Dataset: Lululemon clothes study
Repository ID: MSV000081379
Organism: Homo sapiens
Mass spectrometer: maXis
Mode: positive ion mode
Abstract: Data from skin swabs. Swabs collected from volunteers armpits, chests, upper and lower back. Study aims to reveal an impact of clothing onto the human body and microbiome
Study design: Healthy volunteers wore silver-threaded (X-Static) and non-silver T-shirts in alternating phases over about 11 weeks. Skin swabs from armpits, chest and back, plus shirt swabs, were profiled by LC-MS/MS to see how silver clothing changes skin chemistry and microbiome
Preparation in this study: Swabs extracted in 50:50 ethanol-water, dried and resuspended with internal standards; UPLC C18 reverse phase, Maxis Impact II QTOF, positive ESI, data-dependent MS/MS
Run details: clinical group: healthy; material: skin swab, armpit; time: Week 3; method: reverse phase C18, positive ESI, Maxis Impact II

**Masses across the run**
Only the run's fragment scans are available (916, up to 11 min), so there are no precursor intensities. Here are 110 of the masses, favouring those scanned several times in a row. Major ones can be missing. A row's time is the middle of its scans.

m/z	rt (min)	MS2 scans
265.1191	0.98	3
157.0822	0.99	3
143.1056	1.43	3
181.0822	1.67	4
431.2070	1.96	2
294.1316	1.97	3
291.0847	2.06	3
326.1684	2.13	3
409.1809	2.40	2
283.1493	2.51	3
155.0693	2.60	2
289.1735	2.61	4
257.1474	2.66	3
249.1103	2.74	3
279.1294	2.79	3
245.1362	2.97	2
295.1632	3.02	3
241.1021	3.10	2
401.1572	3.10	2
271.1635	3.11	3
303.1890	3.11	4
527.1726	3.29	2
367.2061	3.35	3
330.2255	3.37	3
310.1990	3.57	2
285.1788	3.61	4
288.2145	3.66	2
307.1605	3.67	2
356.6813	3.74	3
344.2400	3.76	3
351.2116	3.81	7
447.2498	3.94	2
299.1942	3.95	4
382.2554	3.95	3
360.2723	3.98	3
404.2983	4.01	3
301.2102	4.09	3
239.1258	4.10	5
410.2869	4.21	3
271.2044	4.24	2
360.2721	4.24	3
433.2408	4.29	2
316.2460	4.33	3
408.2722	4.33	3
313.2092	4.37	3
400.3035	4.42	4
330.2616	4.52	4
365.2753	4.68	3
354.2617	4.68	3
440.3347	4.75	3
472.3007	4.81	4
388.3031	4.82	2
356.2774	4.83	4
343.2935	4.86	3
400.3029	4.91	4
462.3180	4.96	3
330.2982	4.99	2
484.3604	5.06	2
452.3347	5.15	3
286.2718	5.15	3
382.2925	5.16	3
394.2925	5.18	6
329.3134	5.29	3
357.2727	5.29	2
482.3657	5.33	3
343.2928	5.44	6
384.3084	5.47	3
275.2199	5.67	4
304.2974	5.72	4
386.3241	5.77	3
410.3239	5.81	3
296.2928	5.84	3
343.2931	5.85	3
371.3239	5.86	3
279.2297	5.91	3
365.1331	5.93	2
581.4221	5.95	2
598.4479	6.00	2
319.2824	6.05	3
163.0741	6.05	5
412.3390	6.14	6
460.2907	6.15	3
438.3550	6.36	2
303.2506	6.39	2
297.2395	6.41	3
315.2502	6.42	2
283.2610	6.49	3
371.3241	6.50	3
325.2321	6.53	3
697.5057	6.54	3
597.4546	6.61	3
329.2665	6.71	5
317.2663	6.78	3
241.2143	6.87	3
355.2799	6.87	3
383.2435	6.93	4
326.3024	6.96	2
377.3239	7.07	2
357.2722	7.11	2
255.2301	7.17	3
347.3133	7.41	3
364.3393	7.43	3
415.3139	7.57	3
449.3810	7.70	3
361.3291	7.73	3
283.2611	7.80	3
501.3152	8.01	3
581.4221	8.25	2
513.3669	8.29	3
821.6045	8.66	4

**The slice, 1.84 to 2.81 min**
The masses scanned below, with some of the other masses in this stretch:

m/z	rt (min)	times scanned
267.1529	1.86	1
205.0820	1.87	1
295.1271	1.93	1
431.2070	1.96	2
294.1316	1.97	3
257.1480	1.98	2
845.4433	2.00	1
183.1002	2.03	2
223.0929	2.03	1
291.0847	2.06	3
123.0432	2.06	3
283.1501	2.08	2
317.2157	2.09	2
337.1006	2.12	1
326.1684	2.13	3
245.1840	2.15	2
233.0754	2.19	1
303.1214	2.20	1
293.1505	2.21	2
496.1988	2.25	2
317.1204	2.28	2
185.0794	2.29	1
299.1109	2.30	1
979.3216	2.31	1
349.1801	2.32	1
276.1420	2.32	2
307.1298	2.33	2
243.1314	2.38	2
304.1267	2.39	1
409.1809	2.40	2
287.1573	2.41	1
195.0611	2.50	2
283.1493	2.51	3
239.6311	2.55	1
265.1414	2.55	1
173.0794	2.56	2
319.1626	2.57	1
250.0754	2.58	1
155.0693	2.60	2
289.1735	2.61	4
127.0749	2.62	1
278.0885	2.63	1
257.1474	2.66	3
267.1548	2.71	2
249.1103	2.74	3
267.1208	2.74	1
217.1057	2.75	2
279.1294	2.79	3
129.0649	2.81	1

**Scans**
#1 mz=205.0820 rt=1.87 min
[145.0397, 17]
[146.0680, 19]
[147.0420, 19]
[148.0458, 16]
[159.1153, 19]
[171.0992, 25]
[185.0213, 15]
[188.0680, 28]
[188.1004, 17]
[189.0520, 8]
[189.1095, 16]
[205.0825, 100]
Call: Ion formula C10H14NaO3+; adduct and structure open. Another ion of the same compound would help confirm this. Much of the strong signal is not assigned to this ion.

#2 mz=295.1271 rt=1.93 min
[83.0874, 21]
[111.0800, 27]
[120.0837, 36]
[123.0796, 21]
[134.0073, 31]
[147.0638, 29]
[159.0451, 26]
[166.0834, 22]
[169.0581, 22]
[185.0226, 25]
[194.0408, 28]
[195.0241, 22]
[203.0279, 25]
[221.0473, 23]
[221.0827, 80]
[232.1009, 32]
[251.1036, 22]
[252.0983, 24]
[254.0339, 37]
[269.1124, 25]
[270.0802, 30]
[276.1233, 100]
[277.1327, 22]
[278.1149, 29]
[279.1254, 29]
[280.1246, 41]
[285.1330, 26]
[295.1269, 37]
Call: Tentative composition C14H19N2O5+. A better scan would help confirm this. Much of the strong signal is not assigned to this ion.

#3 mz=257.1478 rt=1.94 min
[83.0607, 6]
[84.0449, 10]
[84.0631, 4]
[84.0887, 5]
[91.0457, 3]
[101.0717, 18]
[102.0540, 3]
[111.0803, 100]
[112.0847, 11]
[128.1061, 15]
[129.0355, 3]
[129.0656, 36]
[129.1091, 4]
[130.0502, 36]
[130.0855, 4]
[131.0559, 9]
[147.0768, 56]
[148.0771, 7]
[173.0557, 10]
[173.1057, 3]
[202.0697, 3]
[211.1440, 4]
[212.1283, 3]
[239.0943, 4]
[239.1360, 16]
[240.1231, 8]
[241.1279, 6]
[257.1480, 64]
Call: Ion formula C12H21N2O4+; adduct and structure open. (p = 1.00). Likely class: Carboxylic acids and derivatives.
Annotated peaks:
257.1480 = C12H21N2O4+ (precursor)
240.1231 = C12H18NO4+ loss of NH3
173.0557 = C6H9N2O4+ loss of C6H12
148.0771 = C9H10NO+
147.0768 = C5H11N2O3+
130.0502 = C5H8NO3+
129.0656 = C5H9N2O2+
128.1061 = C7H14NO+
111.0803 = C7H11O+
101.0717 = C4H9N2O+
84.0449 = C4H6NO+
83.0607 = C4H7N2+

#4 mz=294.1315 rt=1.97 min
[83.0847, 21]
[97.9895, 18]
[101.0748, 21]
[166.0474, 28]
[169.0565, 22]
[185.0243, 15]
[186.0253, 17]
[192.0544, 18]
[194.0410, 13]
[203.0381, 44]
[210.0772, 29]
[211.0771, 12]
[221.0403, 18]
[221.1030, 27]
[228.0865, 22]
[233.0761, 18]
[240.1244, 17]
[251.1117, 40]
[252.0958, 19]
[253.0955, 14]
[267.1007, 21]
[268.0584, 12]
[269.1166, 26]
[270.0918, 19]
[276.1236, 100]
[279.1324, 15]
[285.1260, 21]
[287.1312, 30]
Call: Tentative composition C15H20NO5+. A better scan would help confirm this. Much of the strong signal is not assigned to this ion.

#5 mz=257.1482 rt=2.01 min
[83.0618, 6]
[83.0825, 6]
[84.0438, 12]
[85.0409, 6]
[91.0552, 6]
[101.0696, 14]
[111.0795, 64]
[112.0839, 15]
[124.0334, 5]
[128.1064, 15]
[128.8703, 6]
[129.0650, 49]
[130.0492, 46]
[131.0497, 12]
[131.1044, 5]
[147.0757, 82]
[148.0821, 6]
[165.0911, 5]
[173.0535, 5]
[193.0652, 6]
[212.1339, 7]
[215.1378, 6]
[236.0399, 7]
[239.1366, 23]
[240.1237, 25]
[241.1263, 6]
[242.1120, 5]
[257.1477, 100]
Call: Ion formula C12H21N2O4+; adduct and structure open. (p = 1.00). Likely class: Carboxylic acids and derivatives.
Annotated peaks:
257.1477 = C12H21N2O4+ (precursor)
240.1237 = C12H18NO4+ loss of NH3
239.1366 = C12H19N2O3+ loss of H2O
215.1378 = C10H19N2O3+ loss of C2H2O
165.0911 = C10H13O2+ loss of C2H8N2O2
147.0757 = C5H11N2O3+
130.0492 = C5H8NO3+
129.0650 = C5H9N2O2+
128.1064 = C7H14NO+
111.0795 = C7H11O+
101.0696 = C4H9N2O+
91.0552 = C7H7+
85.0409 = C3H5N2O+
84.0438 = C4H6NO+
83.0618 = C4H7N2+

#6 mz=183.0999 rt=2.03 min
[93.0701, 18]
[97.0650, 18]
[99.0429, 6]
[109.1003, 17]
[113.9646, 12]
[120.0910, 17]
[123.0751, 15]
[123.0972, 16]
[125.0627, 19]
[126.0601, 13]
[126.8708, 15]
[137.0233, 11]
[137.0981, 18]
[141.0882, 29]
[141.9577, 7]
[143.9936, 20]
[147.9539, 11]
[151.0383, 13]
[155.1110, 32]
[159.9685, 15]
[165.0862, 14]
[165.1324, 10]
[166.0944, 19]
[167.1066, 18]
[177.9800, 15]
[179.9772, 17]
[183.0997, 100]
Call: Ion formula C10H15O3+; adduct and structure open. A better scan would help confirm this. Much of the strong signal is not assigned to this ion.

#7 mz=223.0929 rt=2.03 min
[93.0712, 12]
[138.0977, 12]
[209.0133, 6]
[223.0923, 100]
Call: Ion formula C10H16NaO4+; adduct and structure open. Another ion of the same compound would help confirm this.

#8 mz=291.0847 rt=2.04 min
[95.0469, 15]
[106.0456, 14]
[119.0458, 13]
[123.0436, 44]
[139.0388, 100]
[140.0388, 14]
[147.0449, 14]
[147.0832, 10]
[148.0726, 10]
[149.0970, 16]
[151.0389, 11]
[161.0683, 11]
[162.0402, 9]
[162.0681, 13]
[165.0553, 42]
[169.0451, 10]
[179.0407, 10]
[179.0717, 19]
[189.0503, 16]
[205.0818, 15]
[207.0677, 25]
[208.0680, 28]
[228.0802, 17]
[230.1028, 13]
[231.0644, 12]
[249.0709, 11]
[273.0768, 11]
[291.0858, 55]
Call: Ion formula C15H15O6+; adduct and structure open. (p = 0.98). Likely class: Flavonoids.
Candidates for C15H14O6 [M+H]+, with the chance of each:
0.26 epicatechin, Oc1cc(O)c2c(c1)OC(c1ccc(O)c(O)c1)C(O)C2
0.07 3`,4,4`,5,7-Pentahydroxyflavan, Oc1cc(O)c2c(c1)OC(c1ccc(O)c(O)c1)CC2O
0.06 2-(2,3-dihydroxyphenyl)-3,4-dihydro-2H-chromene-3,5,7-triol, Oc1cc(O)c2c(c1)OC(c1cccc(O)c1O)C(O)C2
0.61 none of these
Annotated peaks:
291.0858 = C15H15O6+ (precursor)
273.0768 = C15H13O5+ loss of H2O
231.0644 = C13H11O4+ loss of C2H4O2
207.0677 = C11H11O4+ loss of C4H4O2
179.0717 = C10H11O3+
165.0553 = C9H9O3+
151.0389 = C8H7O3+
147.0449 = C9H7O2+
139.0388 = C7H7O3+
123.0436 = C7H7O2+

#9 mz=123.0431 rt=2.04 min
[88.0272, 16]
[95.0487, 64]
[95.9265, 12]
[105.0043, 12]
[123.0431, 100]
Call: Tentative composition C7H7O2+. May be an in-source fragment. (p = 0.54).
Annotated peaks:
123.0431 = C7H7O2+ (precursor)
95.0487 = C6H7O+ loss of CO

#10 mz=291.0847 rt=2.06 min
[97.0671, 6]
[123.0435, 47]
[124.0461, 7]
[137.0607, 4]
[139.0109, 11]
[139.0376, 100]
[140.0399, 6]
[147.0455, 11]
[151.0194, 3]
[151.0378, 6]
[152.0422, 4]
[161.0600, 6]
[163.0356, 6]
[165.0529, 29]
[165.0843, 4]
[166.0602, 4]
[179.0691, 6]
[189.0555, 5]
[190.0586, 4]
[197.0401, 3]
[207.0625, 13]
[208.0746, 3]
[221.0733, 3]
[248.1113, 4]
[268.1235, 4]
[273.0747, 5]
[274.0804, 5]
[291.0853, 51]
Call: Level 3: C15H14O6 | [M+H]+ | epicatechin or isomer | Oc1cc(O)c2c(c1)OC(c1ccc(O)c(O)c1)C(O)C2 The isomer 3`,4,4`,5,7-Pentahydroxyflavan (Oc1cc(O)c2c(c1)OC(c1ccc(O)c(O)c1)CC2O) fits about as well. Compound class: Phenylpropanoids and polyketides > Flavonoids.
Annotated peaks:
291.0853 = C15H15O6+ (precursor)
273.0747 = C15H13O5+ loss of H2O
189.0555 = C11H9O3+
179.0691 = C10H11O3+
165.0529 = C9H9O3+
161.0600 = C10H9O2+
151.0378 = C8H7O3+
147.0455 = C9H7O2+
139.0376 = C7H7O3+
137.0607 = C8H9O2+
123.0435 = C7H7O2+

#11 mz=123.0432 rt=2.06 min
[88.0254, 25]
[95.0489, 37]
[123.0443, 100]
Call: Ion formula C7H7O2+; adduct and structure open. May be an in-source fragment. (p = 0.91).
Annotated peaks:
123.0443 = C7H7O2+ (precursor)
95.0489 = C6H7O+ loss of CO

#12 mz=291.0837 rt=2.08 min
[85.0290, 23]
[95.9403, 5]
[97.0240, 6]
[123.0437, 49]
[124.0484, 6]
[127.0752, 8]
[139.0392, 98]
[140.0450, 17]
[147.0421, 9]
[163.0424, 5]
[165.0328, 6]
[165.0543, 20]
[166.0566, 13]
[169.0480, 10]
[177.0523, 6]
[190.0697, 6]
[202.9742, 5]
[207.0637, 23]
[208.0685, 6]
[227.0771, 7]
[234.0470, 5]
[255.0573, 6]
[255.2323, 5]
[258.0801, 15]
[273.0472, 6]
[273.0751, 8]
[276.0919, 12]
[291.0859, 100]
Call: Level 3: C15H14O6 | [M+H]+ | epicatechin or isomer | c1(O)cc(O)cc2c1CC(O)C(c1ccc(O)c(O)c1)O2 The isomer 3`,4,4`,5,7-Pentahydroxyflavan (Oc1cc(O)c2c(c1)OC(c1ccc(O)c(O)c1)CC2O) fits about as well.
Annotated peaks:
291.0859 = C15H15O6+ (precursor)
207.0637 = C11H11O4+ loss of C4H4O2
169.0480 = C8H9O4+
165.0543 = C9H9O3+
139.0392 = C7H7O3+
123.0437 = C7H7O2+

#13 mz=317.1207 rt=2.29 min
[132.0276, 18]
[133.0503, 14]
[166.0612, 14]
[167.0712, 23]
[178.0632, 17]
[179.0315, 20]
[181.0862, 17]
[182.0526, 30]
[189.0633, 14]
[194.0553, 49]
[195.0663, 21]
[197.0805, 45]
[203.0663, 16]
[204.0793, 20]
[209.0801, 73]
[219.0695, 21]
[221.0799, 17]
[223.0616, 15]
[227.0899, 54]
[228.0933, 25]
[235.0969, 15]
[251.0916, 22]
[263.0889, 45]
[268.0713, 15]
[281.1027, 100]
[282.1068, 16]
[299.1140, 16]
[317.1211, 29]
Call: Ion C14H21O8+, likely [M+H]+ of C14H20O8; structure open. (p = 0.94).
Annotated peaks:
317.1211 = C14H21O8+ (precursor)
299.1140 = C14H19O7+ loss of H2O
281.1027 = C14H17O6+ loss of 2 H2O
263.0889 = C14H15O5+ loss of 3 H2O
251.0916 = C13H15O5+
235.0969 = C13H15O4+
227.0899 = C11H15O5+ loss of C3H6O3
223.0616 = C11H11O5+
221.0799 = C12H13O4+
209.0801 = C11H13O4+
197.0805 = C10H13O4+
195.0663 = C10H11O4+
181.0862 = C10H13O3+
167.0712 = C9H11O3+
133.0503 = C5H9O4+

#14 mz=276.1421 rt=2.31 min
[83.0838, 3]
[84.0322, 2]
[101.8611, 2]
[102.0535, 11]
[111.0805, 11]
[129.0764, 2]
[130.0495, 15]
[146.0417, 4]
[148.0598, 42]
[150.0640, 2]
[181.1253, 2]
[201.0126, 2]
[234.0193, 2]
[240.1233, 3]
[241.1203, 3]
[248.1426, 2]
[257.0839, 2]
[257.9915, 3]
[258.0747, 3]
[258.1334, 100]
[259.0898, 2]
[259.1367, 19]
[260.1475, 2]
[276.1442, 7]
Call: Ion C12H22NO6+, likely [M+H]+ of C12H21NO6; structure open. (p = 0.97). Likely class: Carboxylic acids and derivatives.
Candidates for C12H21NO6 [M+H]+, with the chance of each:
0.10 2-(3-hydroxyheptanoylamino)pentanedioic acid, CCCCC(O)CC(=O)NC(CCC(=O)O)C(=O)O (in silico)
0.08 CCCC(O)CCC(=O)NC(CCC(=O)O)C(=O)O (in silico)
0.82 none of these
Annotated peaks:
276.1442 = C12H22NO6+ (precursor)
258.1334 = C12H20NO5+ loss of H2O
148.0598 = C5H10NO4+
130.0495 = C5H8NO3+
111.0805 = C7H11O+
102.0535 = C4H8NO2+

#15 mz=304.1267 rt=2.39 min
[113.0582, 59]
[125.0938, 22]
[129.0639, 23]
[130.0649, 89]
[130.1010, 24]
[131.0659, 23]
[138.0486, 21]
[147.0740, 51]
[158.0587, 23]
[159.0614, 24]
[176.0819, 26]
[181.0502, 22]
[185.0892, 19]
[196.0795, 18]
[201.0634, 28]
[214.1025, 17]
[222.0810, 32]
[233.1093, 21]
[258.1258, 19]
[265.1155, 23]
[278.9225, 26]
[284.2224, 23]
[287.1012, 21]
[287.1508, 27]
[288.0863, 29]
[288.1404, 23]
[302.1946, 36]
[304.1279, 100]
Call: Ion formula C15H18N3O4+; adduct and structure open. A better scan would help confirm this.

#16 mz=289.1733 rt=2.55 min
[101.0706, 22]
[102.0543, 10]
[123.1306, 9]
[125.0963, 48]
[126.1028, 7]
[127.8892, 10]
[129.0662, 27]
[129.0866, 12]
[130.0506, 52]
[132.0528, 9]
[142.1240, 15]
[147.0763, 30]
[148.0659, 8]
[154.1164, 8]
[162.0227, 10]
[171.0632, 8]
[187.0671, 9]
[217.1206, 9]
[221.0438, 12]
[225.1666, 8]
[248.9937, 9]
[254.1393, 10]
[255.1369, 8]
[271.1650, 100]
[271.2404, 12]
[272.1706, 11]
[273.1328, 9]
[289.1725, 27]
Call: Ion C13H25N2O5+, likely [M+H]+ of C13H24N2O5; structure open. (p = 0.92).
Candidates for C13H24N2O5 [M+H]+, with the chance of each:
0.17 5-amino-2-(3-hydroxyoctanoylamino)-5-oxopentanoic acid, CCCCCC(O)CC(=O)NC(CCC(N)=O)C(=O)O (in silico)
0.06 CCCCC(C)(O)CC(=O)NC(CCC(N)=O)C(=O)O
0.77 none of these
Annotated peaks:
289.1725 = C13H25N2O5+ (precursor)
271.1650 = C13H23N2O4+ loss of H2O
255.1369 = C12H19N2O4+
254.1393 = C13H20NO4+ loss of H2O + NH3
217.1206 = C9H17N2O4+ loss of C4H8O
147.0763 = C5H11N2O3+
142.1240 = C8H16NO+
130.0506 = C5H8NO3+
129.0662 = C5H9N2O2+
125.0963 = C8H13O+
102.0543 = C4H8NO2+
101.0706 = C4H9N2O+

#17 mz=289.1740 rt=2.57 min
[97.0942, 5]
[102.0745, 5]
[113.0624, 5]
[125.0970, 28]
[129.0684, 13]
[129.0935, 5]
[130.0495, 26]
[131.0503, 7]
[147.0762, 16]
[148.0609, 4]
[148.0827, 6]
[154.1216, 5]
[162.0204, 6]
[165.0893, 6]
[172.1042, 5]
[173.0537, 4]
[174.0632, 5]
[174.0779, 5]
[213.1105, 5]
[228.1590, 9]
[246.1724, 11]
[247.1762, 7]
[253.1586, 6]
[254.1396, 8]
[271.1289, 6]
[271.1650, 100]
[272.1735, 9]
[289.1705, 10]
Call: Ion C13H25N2O5+, likely [M+H]+ of C13H24N2O5; structure open. (p = 0.93).
Candidates for C13H24N2O5 [M+H]+, with the chance of each:
0.17 5-amino-2-(3-hydroxyoctanoylamino)-5-oxopentanoic acid, CCCCCC(O)CC(=O)NC(CCC(N)=O)C(=O)O (in silico)
0.06 CCCCC(C)(O)CC(=O)NC(CCC(N)=O)C(=O)O
0.77 none of these
Annotated peaks:
271.1650 = C13H23N2O4+ loss of H2O
254.1396 = C13H20NO4+ loss of H2O + NH3
246.1724 = C12H24NO4+ loss of HNCO
228.1590 = C12H22NO3+ loss of CH3NO2
213.1105 = C11H17O4+ loss of C2H8N2O
174.0779 = C7H12NO4+
165.0893 = C10H13O2+
154.1216 = C9H16NO+
148.0609 = C5H10NO4+
147.0762 = C5H11N2O3+
130.0495 = C5H8NO3+
129.0684 = C10H9+
125.0970 = C8H13O+

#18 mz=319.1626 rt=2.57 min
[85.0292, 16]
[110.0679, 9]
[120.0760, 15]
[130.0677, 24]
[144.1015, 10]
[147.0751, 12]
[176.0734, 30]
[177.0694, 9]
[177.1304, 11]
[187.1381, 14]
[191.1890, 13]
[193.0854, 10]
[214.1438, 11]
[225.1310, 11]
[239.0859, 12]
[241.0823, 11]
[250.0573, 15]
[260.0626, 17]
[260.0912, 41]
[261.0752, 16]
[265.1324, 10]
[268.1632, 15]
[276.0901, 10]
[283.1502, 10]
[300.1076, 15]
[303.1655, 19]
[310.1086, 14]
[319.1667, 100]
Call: Neutral losses: 3 H2O to 265.1324, C3H9N to 260.0912. Fragments with one fitting formula: 147.0751 C5H11N2O3+, 85.0292 C4H5O2+.

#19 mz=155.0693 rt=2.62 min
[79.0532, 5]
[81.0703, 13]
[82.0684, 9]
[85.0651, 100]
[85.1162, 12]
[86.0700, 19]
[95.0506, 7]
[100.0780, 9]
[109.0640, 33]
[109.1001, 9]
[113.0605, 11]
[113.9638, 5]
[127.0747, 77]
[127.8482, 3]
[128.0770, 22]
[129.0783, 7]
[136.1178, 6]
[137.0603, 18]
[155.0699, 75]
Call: Ion formula C8H11O3+; adduct and structure open. (p = 1.00).
Annotated peaks:
155.0699 = C8H11O3+ (precursor)
137.0603 = C8H9O2+ loss of H2O
127.0747 = C7H11O2+ loss of CO
113.0605 = C6H9O2+ loss of C2H2O
109.0640 = C7H9O+ loss of CH2O2
95.0506 = C6H7O+ loss of C2H4O2
85.0651 = C5H9O+ loss of C3H2O2
81.0703 = C6H9+ loss of C2H2O3
79.0532 = C6H7+ loss of C2H4O3

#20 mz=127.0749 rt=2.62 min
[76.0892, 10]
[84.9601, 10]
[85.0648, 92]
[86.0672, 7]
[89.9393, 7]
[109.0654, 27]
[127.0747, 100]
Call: Ion formula C7H11O2+; adduct and structure open. (p = 1.00).
Annotated peaks:
127.0747 = C7H11O2+ (precursor)
109.0654 = C7H9O+ loss of H2O
85.0648 = C5H9O+ loss of C2H2O

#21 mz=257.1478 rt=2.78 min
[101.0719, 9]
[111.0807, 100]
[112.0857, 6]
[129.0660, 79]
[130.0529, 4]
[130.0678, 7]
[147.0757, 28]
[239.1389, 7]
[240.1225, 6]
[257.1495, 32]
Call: Ion C12H21N2O4+, likely [M+H]+ of C12H20N2O4; structure open. (p = 0.98).
Annotated peaks:
257.1495 = C12H21N2O4+ (precursor)
240.1225 = C12H18NO4+ loss of NH3
239.1389 = C12H19N2O3+ loss of H2O
147.0757 = C5H11N2O3+
129.0660 = C5H9N2O2+
111.0807 = C7H11O+
101.0719 = C4H9N2O+

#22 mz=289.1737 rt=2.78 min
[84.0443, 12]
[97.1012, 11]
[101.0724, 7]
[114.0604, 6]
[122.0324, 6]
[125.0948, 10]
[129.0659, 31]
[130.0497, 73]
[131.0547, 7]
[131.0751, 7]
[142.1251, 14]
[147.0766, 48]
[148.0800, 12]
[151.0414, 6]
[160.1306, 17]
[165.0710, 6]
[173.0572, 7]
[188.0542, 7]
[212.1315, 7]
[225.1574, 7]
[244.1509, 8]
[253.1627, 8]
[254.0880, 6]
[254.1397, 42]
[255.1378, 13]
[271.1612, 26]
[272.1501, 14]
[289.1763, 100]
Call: Ion C13H25N2O5+, likely [M+H]+ of C13H24N2O5; structure open. (p = 0.95). Likely class: Carboxylic acids and derivatives.
Candidates for C13H24N2O5 [M+H]+, with the chance of each:
0.18 5-amino-2-(3-hydroxyoctanoylamino)-5-oxopentanoic acid, CCCCCC(O)CC(=O)NC(CCC(N)=O)C(=O)O (in silico)
0.06 CCCCC(C)(O)CC(=O)NC(CCC(N)=O)C(=O)O
0.76 none of these
Annotated peaks:
289.1763 = C13H25N2O5+ (precursor)
272.1501 = C13H22NO5+ loss of NH3
254.1397 = C13H20NO4+ loss of H2O + NH3
225.1574 = C12H21N2O2+ loss of CH2O2 + H2O
188.0542 = C7H10NO5+
173.0572 = C6H9N2O4+
147.0766 = C5H11N2O3+
130.0497 = C5H8NO3+
129.0659 = C5H9N2O2+
125.0948 = C8H13O+
101.0724 = C4H9N2O+
97.1012 = C7H13+
84.0443 = C4H6NO+

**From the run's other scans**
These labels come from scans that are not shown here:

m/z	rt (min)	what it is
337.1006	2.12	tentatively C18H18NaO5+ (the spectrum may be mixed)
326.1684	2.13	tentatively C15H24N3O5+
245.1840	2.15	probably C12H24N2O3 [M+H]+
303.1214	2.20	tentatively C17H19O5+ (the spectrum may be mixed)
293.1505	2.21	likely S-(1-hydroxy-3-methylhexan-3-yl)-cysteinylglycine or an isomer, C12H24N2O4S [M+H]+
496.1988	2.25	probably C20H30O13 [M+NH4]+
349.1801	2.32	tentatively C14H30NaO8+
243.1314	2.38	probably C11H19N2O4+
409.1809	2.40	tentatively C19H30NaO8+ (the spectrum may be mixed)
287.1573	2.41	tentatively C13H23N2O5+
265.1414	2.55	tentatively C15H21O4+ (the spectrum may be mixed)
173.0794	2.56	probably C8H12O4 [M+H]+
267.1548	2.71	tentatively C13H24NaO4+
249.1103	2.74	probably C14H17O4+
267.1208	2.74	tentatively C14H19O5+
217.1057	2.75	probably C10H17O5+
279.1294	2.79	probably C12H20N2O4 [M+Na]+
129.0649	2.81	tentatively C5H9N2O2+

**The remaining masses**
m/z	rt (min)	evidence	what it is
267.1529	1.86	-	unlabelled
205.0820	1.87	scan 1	probably C10H14NaO3+ (the spectrum may be mixed)
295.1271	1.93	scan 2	tentatively C14H19N2O5+ (the spectrum may be mixed)
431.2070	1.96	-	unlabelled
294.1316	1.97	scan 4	tentatively C15H20NO5+ (the spectrum may be mixed)
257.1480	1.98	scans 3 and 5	C12H21N2O4+
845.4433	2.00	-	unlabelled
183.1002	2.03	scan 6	probably C10H15O3+ (the spectrum may be mixed)
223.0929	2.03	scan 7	probably C10H16NaO4+
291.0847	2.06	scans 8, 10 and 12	tentatively epicatechin or an isomer, C15H14O6 [M+H]+
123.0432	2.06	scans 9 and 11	tentatively C7H7O2+
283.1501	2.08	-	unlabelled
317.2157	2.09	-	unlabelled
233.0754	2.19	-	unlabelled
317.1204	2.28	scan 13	probably C14H20O8 [M+H]+
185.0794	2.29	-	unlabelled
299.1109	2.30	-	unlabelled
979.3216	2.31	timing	probably [2M+Na]+ of the molecule that gives 496.1988 (C20H30O13)
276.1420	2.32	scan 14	probably C12H21NO6 [M+H]+
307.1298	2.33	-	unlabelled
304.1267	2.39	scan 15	probably C15H18N3O4+
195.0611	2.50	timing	probably [M+Na]+ of the molecule that gives 173.0794 (C8H12O4)
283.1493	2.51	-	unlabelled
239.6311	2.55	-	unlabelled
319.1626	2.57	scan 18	unlabelled
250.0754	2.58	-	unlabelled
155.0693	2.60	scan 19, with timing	probably [M+H-H2O]+ of the molecule that gives 173.0794 (C8H12O4)
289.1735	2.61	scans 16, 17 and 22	probably C13H24N2O5 [M+H]+
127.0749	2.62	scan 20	C7H11O2+
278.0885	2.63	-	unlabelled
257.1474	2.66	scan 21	probably C12H20N2O4 [M+H]+

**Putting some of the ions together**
- At 2.25 min, 2 masses probably come from one molecule, C20H30O13: 496.1988 [M+NH4]+ and 979.3216 [2M+Na]+.
- At 2.56 min, 3 masses probably come from one molecule, C8H12O4: 173.0794 [M+H]+, 195.0611 [M+Na]+ and 155.0693 [M+H-H2O]+.